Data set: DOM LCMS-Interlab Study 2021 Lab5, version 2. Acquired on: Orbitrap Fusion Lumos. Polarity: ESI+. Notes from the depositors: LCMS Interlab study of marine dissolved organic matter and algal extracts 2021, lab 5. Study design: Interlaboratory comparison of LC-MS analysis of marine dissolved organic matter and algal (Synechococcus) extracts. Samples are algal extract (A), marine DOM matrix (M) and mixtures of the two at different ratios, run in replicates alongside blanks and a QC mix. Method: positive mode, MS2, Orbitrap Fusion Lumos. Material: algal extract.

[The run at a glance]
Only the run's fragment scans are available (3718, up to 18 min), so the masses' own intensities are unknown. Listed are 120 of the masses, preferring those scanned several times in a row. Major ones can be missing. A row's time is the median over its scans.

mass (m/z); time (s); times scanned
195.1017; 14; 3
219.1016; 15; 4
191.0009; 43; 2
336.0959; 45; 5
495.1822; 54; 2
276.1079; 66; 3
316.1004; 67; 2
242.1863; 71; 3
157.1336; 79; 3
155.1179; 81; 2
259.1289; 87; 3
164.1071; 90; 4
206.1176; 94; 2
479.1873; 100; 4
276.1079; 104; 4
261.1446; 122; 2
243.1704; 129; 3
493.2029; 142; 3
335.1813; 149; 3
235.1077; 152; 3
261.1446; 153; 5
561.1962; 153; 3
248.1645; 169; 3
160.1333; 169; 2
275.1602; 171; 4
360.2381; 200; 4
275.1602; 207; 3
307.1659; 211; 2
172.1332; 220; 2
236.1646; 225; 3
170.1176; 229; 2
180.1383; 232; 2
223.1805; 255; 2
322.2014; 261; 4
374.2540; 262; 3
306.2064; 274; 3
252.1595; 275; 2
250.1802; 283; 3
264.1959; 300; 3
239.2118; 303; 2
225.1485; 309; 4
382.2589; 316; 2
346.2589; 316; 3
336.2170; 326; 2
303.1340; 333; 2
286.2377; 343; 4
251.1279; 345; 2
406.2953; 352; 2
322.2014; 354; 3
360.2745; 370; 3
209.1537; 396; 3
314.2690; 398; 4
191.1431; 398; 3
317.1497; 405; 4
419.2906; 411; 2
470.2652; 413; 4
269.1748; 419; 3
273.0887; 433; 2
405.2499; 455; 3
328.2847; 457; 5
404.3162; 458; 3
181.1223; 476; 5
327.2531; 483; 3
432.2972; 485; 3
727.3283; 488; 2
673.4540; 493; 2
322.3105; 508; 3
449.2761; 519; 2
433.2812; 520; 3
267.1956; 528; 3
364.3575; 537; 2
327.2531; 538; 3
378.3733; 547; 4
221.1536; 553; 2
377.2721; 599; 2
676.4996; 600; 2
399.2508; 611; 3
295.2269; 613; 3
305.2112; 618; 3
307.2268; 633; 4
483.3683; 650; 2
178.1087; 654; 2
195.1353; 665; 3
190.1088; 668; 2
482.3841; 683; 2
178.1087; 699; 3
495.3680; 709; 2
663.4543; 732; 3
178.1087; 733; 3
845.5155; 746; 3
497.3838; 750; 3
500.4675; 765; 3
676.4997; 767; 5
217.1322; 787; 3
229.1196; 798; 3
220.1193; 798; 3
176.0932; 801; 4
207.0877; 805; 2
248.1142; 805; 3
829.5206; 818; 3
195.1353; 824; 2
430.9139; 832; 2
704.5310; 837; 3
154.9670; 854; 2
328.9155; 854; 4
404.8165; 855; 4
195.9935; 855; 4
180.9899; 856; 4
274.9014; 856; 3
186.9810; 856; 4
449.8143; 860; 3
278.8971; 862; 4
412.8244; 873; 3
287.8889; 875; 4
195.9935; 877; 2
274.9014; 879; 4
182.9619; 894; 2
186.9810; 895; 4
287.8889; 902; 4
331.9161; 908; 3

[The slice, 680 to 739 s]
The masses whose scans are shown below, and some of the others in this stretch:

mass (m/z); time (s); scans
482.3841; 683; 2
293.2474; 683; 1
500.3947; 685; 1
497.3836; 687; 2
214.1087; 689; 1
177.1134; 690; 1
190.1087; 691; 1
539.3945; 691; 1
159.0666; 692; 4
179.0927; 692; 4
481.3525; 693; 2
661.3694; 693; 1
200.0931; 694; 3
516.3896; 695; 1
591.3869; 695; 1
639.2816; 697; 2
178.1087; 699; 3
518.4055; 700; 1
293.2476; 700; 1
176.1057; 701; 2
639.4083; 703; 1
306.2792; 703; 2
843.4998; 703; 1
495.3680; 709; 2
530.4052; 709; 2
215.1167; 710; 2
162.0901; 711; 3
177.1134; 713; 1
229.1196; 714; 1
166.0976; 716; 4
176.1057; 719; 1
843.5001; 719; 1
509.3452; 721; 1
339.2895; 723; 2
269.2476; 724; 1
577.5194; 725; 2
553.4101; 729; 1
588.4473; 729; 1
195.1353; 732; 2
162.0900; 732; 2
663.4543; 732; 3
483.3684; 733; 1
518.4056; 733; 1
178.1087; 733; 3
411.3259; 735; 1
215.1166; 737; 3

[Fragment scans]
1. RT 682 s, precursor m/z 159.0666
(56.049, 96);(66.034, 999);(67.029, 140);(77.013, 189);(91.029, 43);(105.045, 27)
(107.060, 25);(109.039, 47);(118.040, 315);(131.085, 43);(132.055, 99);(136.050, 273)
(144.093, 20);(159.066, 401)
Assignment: Ion formula C8H7N4+; adduct and structure open. (p = 0.94).
Peaks:
  159.066 = C8H7N4+ precursor
  132.055 = C7H6N3+ (HCN lost)
  118.040 = C6H4N3+ (C2H3N lost)
  91.029 = C5H3N2+ (C3H4N2 lost)
  77.013 = C4HN2+ (C4H6N2 lost)
  67.029 = C3H3N2+ (C5H4N2 lost)
  66.034 = C4H4N+ (C4H3N3 lost)

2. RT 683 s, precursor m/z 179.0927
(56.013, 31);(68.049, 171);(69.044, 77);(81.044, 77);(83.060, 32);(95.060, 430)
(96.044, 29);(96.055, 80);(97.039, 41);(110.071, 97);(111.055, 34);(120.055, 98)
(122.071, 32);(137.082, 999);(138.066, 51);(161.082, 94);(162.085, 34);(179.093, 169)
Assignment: Ion formula C8H11N4O+; adduct and structure open. (p = 1.00).
Peaks:
  179.093 = C8H11N4O+ precursor
  161.082 = C8H9N4+ (H2O lost)
  138.066 = C6H8N3O+ (C2H3N lost)
  137.082 = C6H9N4+ (C2H2O lost)
  120.055 = C6H6N3+ (C2H5NO lost)
  110.071 = C5H8N3+ (C3H3NO lost)
  97.039 = C4H5N2O+ (C4H6N2 lost)
  96.055 = C4H6N3+ (C4H5NO lost)
  95.060 = C5H7N2+ (C3H4N2O lost)
  81.044 = C4H5N2+ (C4H6N2O lost)
  69.044 = C3H5N2+
  68.049 = C4H6N+

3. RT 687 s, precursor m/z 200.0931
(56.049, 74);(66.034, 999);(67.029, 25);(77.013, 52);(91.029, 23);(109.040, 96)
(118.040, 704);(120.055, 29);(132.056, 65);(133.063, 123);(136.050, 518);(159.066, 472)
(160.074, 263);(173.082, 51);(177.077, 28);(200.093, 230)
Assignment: Ion formula C10H10N5+; adduct and structure open. (p = 1.00).
Peaks:
  200.093 = C10H10N5+ precursor
  173.082 = C9H9N4+ (HCN lost)
  160.074 = C8H8N4+•
  159.066 = C8H7N4+ (C2H3N lost)
  133.063 = C7H7N3+•
  132.056 = C7H6N3+ (C3H4N2 lost)
  118.040 = C6H4N3+ (C4H6N2 lost)
  77.013 = C4HN2+
  66.034 = C4H4N+
  56.049 = C3H6N+

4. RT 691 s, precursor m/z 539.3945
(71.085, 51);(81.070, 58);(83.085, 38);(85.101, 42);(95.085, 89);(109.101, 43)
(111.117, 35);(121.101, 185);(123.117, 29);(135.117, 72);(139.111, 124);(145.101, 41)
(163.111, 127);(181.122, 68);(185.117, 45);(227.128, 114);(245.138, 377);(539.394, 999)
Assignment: Tentative composition C31H55O7+. (p = 0.67).
Peaks:
  539.394 = C31H55O7+ precursor
  245.138 = C12H21O5+
  227.128 = C12H19O4+
  185.117 = C10H17O3+
  181.122 = C11H17O2+
  163.111 = C11H15O+
  145.101 = C11H13+
  139.111 = C9H15O+
  135.117 = C10H15+
  123.117 = C9H15+
  121.101 = C9H13+
  111.117 = C8H15+
  109.101 = C8H13+
  95.085 = C7H11+
  85.101 = C6H13+
  83.085 = C6H11+
  81.070 = C6H9+
  71.085 = C5H11+

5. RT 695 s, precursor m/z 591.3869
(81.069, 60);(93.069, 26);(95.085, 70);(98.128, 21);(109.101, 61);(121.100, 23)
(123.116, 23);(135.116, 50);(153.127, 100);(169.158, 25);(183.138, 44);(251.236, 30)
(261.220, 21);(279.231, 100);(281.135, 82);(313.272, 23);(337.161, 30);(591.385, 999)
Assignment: Formula candidates: C38H55O3S+, score 0.36; C32H56NaO8+, score 0.29. Low-mass fragments fit 169.158 C11H21O+, 153.127 C10H17O+, 135.116 C10H15+, 123.116 C9H15+, 121.100 C9H13+, 109.101 C8H13+, 95.085 C7H11+, 93.069 C7H9+, 81.069 C6H9+.

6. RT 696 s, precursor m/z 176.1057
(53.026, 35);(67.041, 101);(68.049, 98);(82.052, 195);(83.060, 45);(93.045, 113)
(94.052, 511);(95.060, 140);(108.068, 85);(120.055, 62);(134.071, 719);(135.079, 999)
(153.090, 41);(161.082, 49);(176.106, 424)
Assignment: Low-mass fragments fit 134.071 C7H8N3+, 120.055 C6H6N3+, 68.049 C4H6N+.

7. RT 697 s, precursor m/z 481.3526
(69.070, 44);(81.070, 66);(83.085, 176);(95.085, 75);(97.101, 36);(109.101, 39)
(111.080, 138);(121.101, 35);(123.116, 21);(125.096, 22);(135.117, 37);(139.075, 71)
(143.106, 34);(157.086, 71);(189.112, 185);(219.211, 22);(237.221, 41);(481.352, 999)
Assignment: Ion formula C28H49O6+; adduct and structure open. (p = 0.98).
Peaks:
  481.352 = C28H49O6+ precursor
  237.221 = C16H29O+
  219.211 = C16H27+
  189.112 = C9H17O4+
  157.086 = C8H13O3+
  143.106 = C8H15O2+
  139.075 = C8H11O2+
  135.117 = C10H15+
  125.096 = C8H13O+
  123.116 = C9H15+
  121.101 = C9H13+
  111.080 = C7H11O+
  109.101 = C8H13+
  97.101 = C7H13+
  95.085 = C7H11+
  83.085 = C6H11+
  81.070 = C6H9+
  69.070 = C5H9+

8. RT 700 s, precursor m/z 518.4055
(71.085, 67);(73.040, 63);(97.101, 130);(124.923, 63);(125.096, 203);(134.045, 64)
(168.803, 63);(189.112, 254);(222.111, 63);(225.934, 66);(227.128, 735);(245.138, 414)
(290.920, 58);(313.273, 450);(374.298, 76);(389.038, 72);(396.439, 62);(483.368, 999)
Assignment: Tentative composition C28H56NO7+.
Peaks:
  483.368 = C28H51O6+ (H2O + NH3 lost)
  313.273 = C19H37O3+
  245.138 = C12H21O5+
  227.128 = C12H19O4+
  222.111 = C12H16NO3+
  189.112 = C9H17O4+
  125.096 = C8H13O+
  97.101 = C7H13+
  71.085 = C5H11+

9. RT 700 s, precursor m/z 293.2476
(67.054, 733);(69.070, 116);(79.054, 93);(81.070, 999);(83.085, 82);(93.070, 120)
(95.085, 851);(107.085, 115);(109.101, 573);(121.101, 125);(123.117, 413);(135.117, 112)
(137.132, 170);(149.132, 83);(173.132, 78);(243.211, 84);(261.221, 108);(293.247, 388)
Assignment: A weak lead: FA 18:3 methyl ester, C19H32O2, [M+H]+. (p = 0.84).
Peaks:
  293.247 = C19H33O2+ precursor
  261.221 = C18H29O+ (CH4O lost)
  243.211 = C18H27+
  149.132 = C11H17+
  137.132 = C10H17+
  135.117 = C10H15+
  123.117 = C9H15+
  121.101 = C9H13+
  109.101 = C8H13+
  107.085 = C8H11+
  95.085 = C7H11+
  93.070 = C7H9+
  83.085 = C6H11+
  81.070 = C6H9+
  79.054 = C6H7+
  69.070 = C5H9+
  67.054 = C5H7+

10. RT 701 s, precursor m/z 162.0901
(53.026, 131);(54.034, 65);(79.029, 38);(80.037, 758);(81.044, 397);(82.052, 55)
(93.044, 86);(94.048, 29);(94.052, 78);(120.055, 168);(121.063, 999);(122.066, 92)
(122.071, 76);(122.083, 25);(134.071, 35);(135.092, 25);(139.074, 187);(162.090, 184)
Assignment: Low-mass fragments fit 122.071 C6H8N3+, 120.055 C6H6N3+, 93.044 C5H5N2+, 54.034 C3H4N+.

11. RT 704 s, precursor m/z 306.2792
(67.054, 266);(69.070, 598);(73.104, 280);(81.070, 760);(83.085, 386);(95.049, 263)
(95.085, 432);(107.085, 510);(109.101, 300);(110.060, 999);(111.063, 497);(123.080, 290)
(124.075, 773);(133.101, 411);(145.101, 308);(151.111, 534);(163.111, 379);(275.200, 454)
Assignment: C20H36NO+; most likely C20H35NO as [M+H]+. No structure assigned. (p = 0.72).
Peaks:
  163.111 = C11H15O+
  151.111 = C10H15O+
  145.101 = C11H13+
  133.101 = C10H13+
  124.075 = C7H10NO+
  123.080 = C8H11O+
  110.060 = C6H8NO+
  109.101 = C8H13+
  107.085 = C8H11+
  95.085 = C7H11+
  95.049 = C6H7O+
  83.085 = C6H11+
  81.070 = C6H9+
  69.070 = C5H9+
  67.054 = C5H7+

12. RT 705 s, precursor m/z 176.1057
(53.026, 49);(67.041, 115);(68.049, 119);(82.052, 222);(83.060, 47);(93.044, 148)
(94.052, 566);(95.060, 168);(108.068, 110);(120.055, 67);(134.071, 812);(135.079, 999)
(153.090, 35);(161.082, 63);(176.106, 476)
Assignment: Low-mass fragments fit 161.082 C8H9N4+, 134.071 C7H8N3+, 120.055 C6H6N3+, 68.049 C4H6N+.

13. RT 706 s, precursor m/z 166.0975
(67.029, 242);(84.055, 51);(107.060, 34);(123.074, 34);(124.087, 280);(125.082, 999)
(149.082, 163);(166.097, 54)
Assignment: Tentative composition C8H12N3O+. The call may need more than this one scan. Some main peaks are unassigned, so the spectrum may be mixed.

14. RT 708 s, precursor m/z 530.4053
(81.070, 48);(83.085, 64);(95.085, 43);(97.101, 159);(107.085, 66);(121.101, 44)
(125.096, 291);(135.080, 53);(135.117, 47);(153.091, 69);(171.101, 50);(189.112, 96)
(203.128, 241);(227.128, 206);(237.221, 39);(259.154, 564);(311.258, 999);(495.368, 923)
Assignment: C29H56NO7+; most likely C29H52O7 as [M+NH4]+. No structure assigned. (p = 1.00). Likely class: Glycerolipids.
Peaks:
  495.368 = C29H51O6+ (H2O + NH3 lost)
  311.258 = C19H35O3+
  259.154 = C13H23O5+
  227.128 = C12H19O4+
  203.128 = C10H19O4+
  189.112 = C9H17O4+
  171.101 = C9H15O3+
  153.091 = C9H13O2+
  135.117 = C10H15+
  135.080 = C9H11O+
  125.096 = C8H13O+
  121.101 = C9H13+
  107.085 = C8H11+
  97.101 = C7H13+
  95.085 = C7H11+
  83.085 = C6H11+
  81.070 = C6H9+

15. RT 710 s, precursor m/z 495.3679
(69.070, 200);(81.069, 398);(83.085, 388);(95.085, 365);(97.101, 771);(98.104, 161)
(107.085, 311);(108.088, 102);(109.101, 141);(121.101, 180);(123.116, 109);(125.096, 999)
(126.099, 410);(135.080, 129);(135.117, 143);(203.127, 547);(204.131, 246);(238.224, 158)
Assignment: Comes out with scan 14, and the two masses fit one molecule, C29H52O7, as [M+NH4]+ there and [M+H-H2O]+ here. So this ion is probably C29H51O6+.
Peaks:
  203.127 = C10H19O4+
  135.117 = C10H15+
  135.080 = C9H11O+
  125.096 = C8H13O+
  123.116 = C9H15+
  121.101 = C9H13+
  109.101 = C8H13+
  107.085 = C8H11+
  97.101 = C7H13+
  95.085 = C7H11+
  83.085 = C6H11+
  81.069 = C6H9+
  69.070 = C5H9+

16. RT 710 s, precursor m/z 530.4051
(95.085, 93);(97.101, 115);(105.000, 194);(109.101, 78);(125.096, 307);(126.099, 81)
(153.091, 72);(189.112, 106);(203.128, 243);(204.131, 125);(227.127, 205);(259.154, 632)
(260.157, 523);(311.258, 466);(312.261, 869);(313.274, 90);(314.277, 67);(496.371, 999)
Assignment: Ion formula C29H56NO7+; adduct and structure open. A better scan would help confirm this.

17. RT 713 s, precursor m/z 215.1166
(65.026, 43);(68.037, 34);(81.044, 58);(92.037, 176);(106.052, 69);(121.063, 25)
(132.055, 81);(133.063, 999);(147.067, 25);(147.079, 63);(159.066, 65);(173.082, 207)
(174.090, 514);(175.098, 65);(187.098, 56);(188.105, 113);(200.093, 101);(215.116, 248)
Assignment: Neutral losses: HCN to 188.105. Low-mass fragments fit 173.082 C9H9N4+, 159.066 C8H7N4+, 81.044 C4H5N2+.

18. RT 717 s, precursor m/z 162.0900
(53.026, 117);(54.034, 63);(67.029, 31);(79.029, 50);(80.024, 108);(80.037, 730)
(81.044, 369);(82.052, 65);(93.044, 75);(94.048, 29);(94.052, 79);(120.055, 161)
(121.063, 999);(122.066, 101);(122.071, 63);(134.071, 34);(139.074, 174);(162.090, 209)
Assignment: Low-mass fragments fit 122.071 C6H8N3+, 120.055 C6H6N3+, 93.044 C5H5N2+, 54.034 C3H4N+.

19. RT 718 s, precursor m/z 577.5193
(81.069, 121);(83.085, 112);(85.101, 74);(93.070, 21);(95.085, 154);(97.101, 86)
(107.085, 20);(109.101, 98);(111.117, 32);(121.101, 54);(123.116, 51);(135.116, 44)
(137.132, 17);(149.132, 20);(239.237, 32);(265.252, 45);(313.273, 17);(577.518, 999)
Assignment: Ion formula C37H69O4+; adduct and structure open. (p = 1.00). Likely class: Glycerolipids.
Peaks:
  577.518 = C37H69O4+ precursor
  313.273 = C19H37O3+
  265.252 = C18H33O+
  239.237 = C16H31O+
  149.132 = C11H17+
  137.132 = C10H17+
  135.116 = C10H15+
  123.116 = C9H15+
  121.101 = C9H13+
  111.117 = C8H15+
  109.101 = C8H13+
  107.085 = C8H11+
  97.101 = C7H13+
  95.085 = C7H11+
  93.070 = C7H9+
  85.101 = C6H13+
  83.085 = C6H11+
  81.069 = C6H9+

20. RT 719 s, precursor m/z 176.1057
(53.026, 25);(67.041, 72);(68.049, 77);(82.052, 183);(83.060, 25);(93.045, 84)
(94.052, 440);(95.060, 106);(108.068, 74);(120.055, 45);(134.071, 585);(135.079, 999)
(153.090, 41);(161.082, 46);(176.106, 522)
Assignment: Low-mass fragments fit 134.071 C7H8N3+, 68.049 C4H6N+.

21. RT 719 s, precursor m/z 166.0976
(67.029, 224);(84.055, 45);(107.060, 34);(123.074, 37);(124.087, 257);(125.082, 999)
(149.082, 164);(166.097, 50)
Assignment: Tentative composition C8H12N3O+. The call may need more than this one scan. Some main peaks are unassigned, so the spectrum may be mixed.

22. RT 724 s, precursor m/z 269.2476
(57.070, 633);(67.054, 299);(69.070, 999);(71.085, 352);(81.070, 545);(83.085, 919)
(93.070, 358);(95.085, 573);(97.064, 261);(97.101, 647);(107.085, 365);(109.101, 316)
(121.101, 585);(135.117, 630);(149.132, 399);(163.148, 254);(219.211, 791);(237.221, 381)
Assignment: Ion formula C17H33O2+; adduct and structure open. (p = 1.00). Likely class: Fatty Acyls.
Ranked candidates for C17H34O3 [M+H-H2O]+:
  methyl 7-hydroxyhexadecanoate, CCCCCCCCCC(O)CCCCCC(=O)OC, p=0.07
  methyl 10-hydroxyhexadecanoate, CCCCCCC(O)CCCCCCCCC(=O)OC, p=0.07
  methyl 8-hydroxyhexadecanoate, CCCCCCCCC(O)CCCCCCC(=O)OC, p=0.06
  methyl 6-hydroxyhexadecanoate, CCCCCCCCCCC(O)CCCCC(=O)OC, p=0.05
  methyl 9-hydroxyhexadecanoate, CCCCCCCC(O)CCCCCCCC(=O)OC, p=0.03
  not listed, p=0.72
Peaks:
  237.221 = C16H29O+ (CH4O lost)
  219.211 = C16H27+
  135.117 = C10H15+
  121.101 = C9H13+
  109.101 = C8H13+
  107.085 = C8H11+
  97.101 = C7H13+
  97.064 = C6H9O+
  95.085 = C7H11+
  93.070 = C7H9+
  83.085 = C6H11+
  81.070 = C6H9+
  71.085 = C5H11+
  69.070 = C5H9+
  67.054 = C5H7+
  57.070 = C4H9+

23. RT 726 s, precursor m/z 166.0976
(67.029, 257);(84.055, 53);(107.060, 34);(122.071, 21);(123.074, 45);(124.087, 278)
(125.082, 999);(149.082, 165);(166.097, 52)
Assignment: Tentative composition C8H12N3O+. The call may need more than this one scan. Some main peaks are unassigned, so the spectrum may be mixed.

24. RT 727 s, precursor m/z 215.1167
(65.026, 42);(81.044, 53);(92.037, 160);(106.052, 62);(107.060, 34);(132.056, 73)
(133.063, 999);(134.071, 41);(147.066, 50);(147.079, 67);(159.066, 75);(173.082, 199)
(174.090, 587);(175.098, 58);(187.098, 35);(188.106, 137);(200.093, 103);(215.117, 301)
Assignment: Neutral losses: HCN to 188.106. Low-mass fragments fit 173.082 C9H9N4+, 159.066 C8H7N4+, 81.044 C4H5N2+.

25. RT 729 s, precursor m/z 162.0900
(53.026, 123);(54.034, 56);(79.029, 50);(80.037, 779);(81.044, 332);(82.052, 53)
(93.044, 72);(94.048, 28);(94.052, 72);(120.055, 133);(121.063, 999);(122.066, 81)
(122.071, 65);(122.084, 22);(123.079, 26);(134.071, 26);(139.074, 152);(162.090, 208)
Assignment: Low-mass fragments fit 122.071 C6H8N3+, 120.055 C6H6N3+, 93.044 C5H5N2+, 54.034 C3H4N+.

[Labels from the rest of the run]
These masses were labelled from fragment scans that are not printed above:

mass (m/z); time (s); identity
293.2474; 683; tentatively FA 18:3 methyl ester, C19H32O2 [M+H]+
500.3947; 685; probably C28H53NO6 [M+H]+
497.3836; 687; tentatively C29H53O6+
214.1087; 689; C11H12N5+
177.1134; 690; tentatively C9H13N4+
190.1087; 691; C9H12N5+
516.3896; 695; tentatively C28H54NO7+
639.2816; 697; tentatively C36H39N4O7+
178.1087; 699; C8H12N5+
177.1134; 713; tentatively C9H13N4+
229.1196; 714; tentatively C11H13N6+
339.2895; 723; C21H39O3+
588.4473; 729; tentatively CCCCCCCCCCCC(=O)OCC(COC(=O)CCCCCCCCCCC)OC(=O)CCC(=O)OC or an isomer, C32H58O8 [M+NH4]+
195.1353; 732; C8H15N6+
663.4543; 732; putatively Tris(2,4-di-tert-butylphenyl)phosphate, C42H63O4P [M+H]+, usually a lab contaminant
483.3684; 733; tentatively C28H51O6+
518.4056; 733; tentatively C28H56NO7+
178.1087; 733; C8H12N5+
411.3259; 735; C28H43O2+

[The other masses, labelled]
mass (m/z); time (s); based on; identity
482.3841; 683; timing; probably [M+H-H2O]+ of the molecule that gives 500.3947 (C28H53NO6)
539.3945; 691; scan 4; tentatively C31H55O7+
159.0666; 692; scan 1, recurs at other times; C8H7N4+ (perhaps background, or a peak's tail)
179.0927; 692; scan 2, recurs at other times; C8H11N4O+ (perhaps background, or a peak's tail)
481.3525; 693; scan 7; C28H49O6+
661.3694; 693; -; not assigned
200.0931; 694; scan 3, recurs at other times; C10H10N5+ (perhaps background, or a peak's tail)
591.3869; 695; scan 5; not assigned
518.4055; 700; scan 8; tentatively C28H56NO7+
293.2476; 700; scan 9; tentatively FA 18:3 methyl ester, C19H32O2 [M+H]+
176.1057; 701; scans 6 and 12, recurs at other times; not assigned (perhaps background, or a peak's tail)
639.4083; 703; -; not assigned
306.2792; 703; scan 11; probably C20H35NO [M+H]+
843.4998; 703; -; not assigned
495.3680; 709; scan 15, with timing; probably [M+H-H2O]+ of the molecule that gives 530.4052 (C29H52O7)
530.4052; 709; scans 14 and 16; probably C29H52O7 [M+NH4]+
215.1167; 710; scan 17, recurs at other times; not assigned (perhaps background, or a peak's tail)
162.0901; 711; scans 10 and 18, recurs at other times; not assigned (perhaps background, or a peak's tail)
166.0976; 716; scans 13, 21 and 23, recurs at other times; tentatively C8H12N3O+ (the spectrum may be mixed) (perhaps background, or a peak's tail)
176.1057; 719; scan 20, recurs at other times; not assigned (perhaps background, or a peak's tail)
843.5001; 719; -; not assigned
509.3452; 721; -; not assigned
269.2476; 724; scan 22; C17H33O2+
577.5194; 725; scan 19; C37H69O4+
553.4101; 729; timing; probably [M+H-H2O]+ of the molecule that gives 588.4473 (C32H58O8)
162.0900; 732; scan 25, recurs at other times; not assigned (perhaps background, or a peak's tail)
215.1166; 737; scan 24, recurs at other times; not assigned (perhaps background, or a peak's tail)

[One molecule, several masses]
- At 685 s, 2 masses probably come from one molecule, C28H53NO6: 500.3947 [M+H]+ and 482.3841 [M+H-H2O]+.
- At 709 s, 2 masses probably come from one molecule, C29H52O7: 530.4052 [M+NH4]+ and 495.3680 [M+H-H2O]+.
- At 729 s, 2 masses probably come from one molecule, tentatively CCCCCCCCCCCC(=O)OCC(COC(=O)CCCCCCCCCCC)OC(=O)CCC(=O)OC or an isomer (C32H58O8): 588.4473 [M+NH4]+ and 553.4101 [M+H-H2O]+.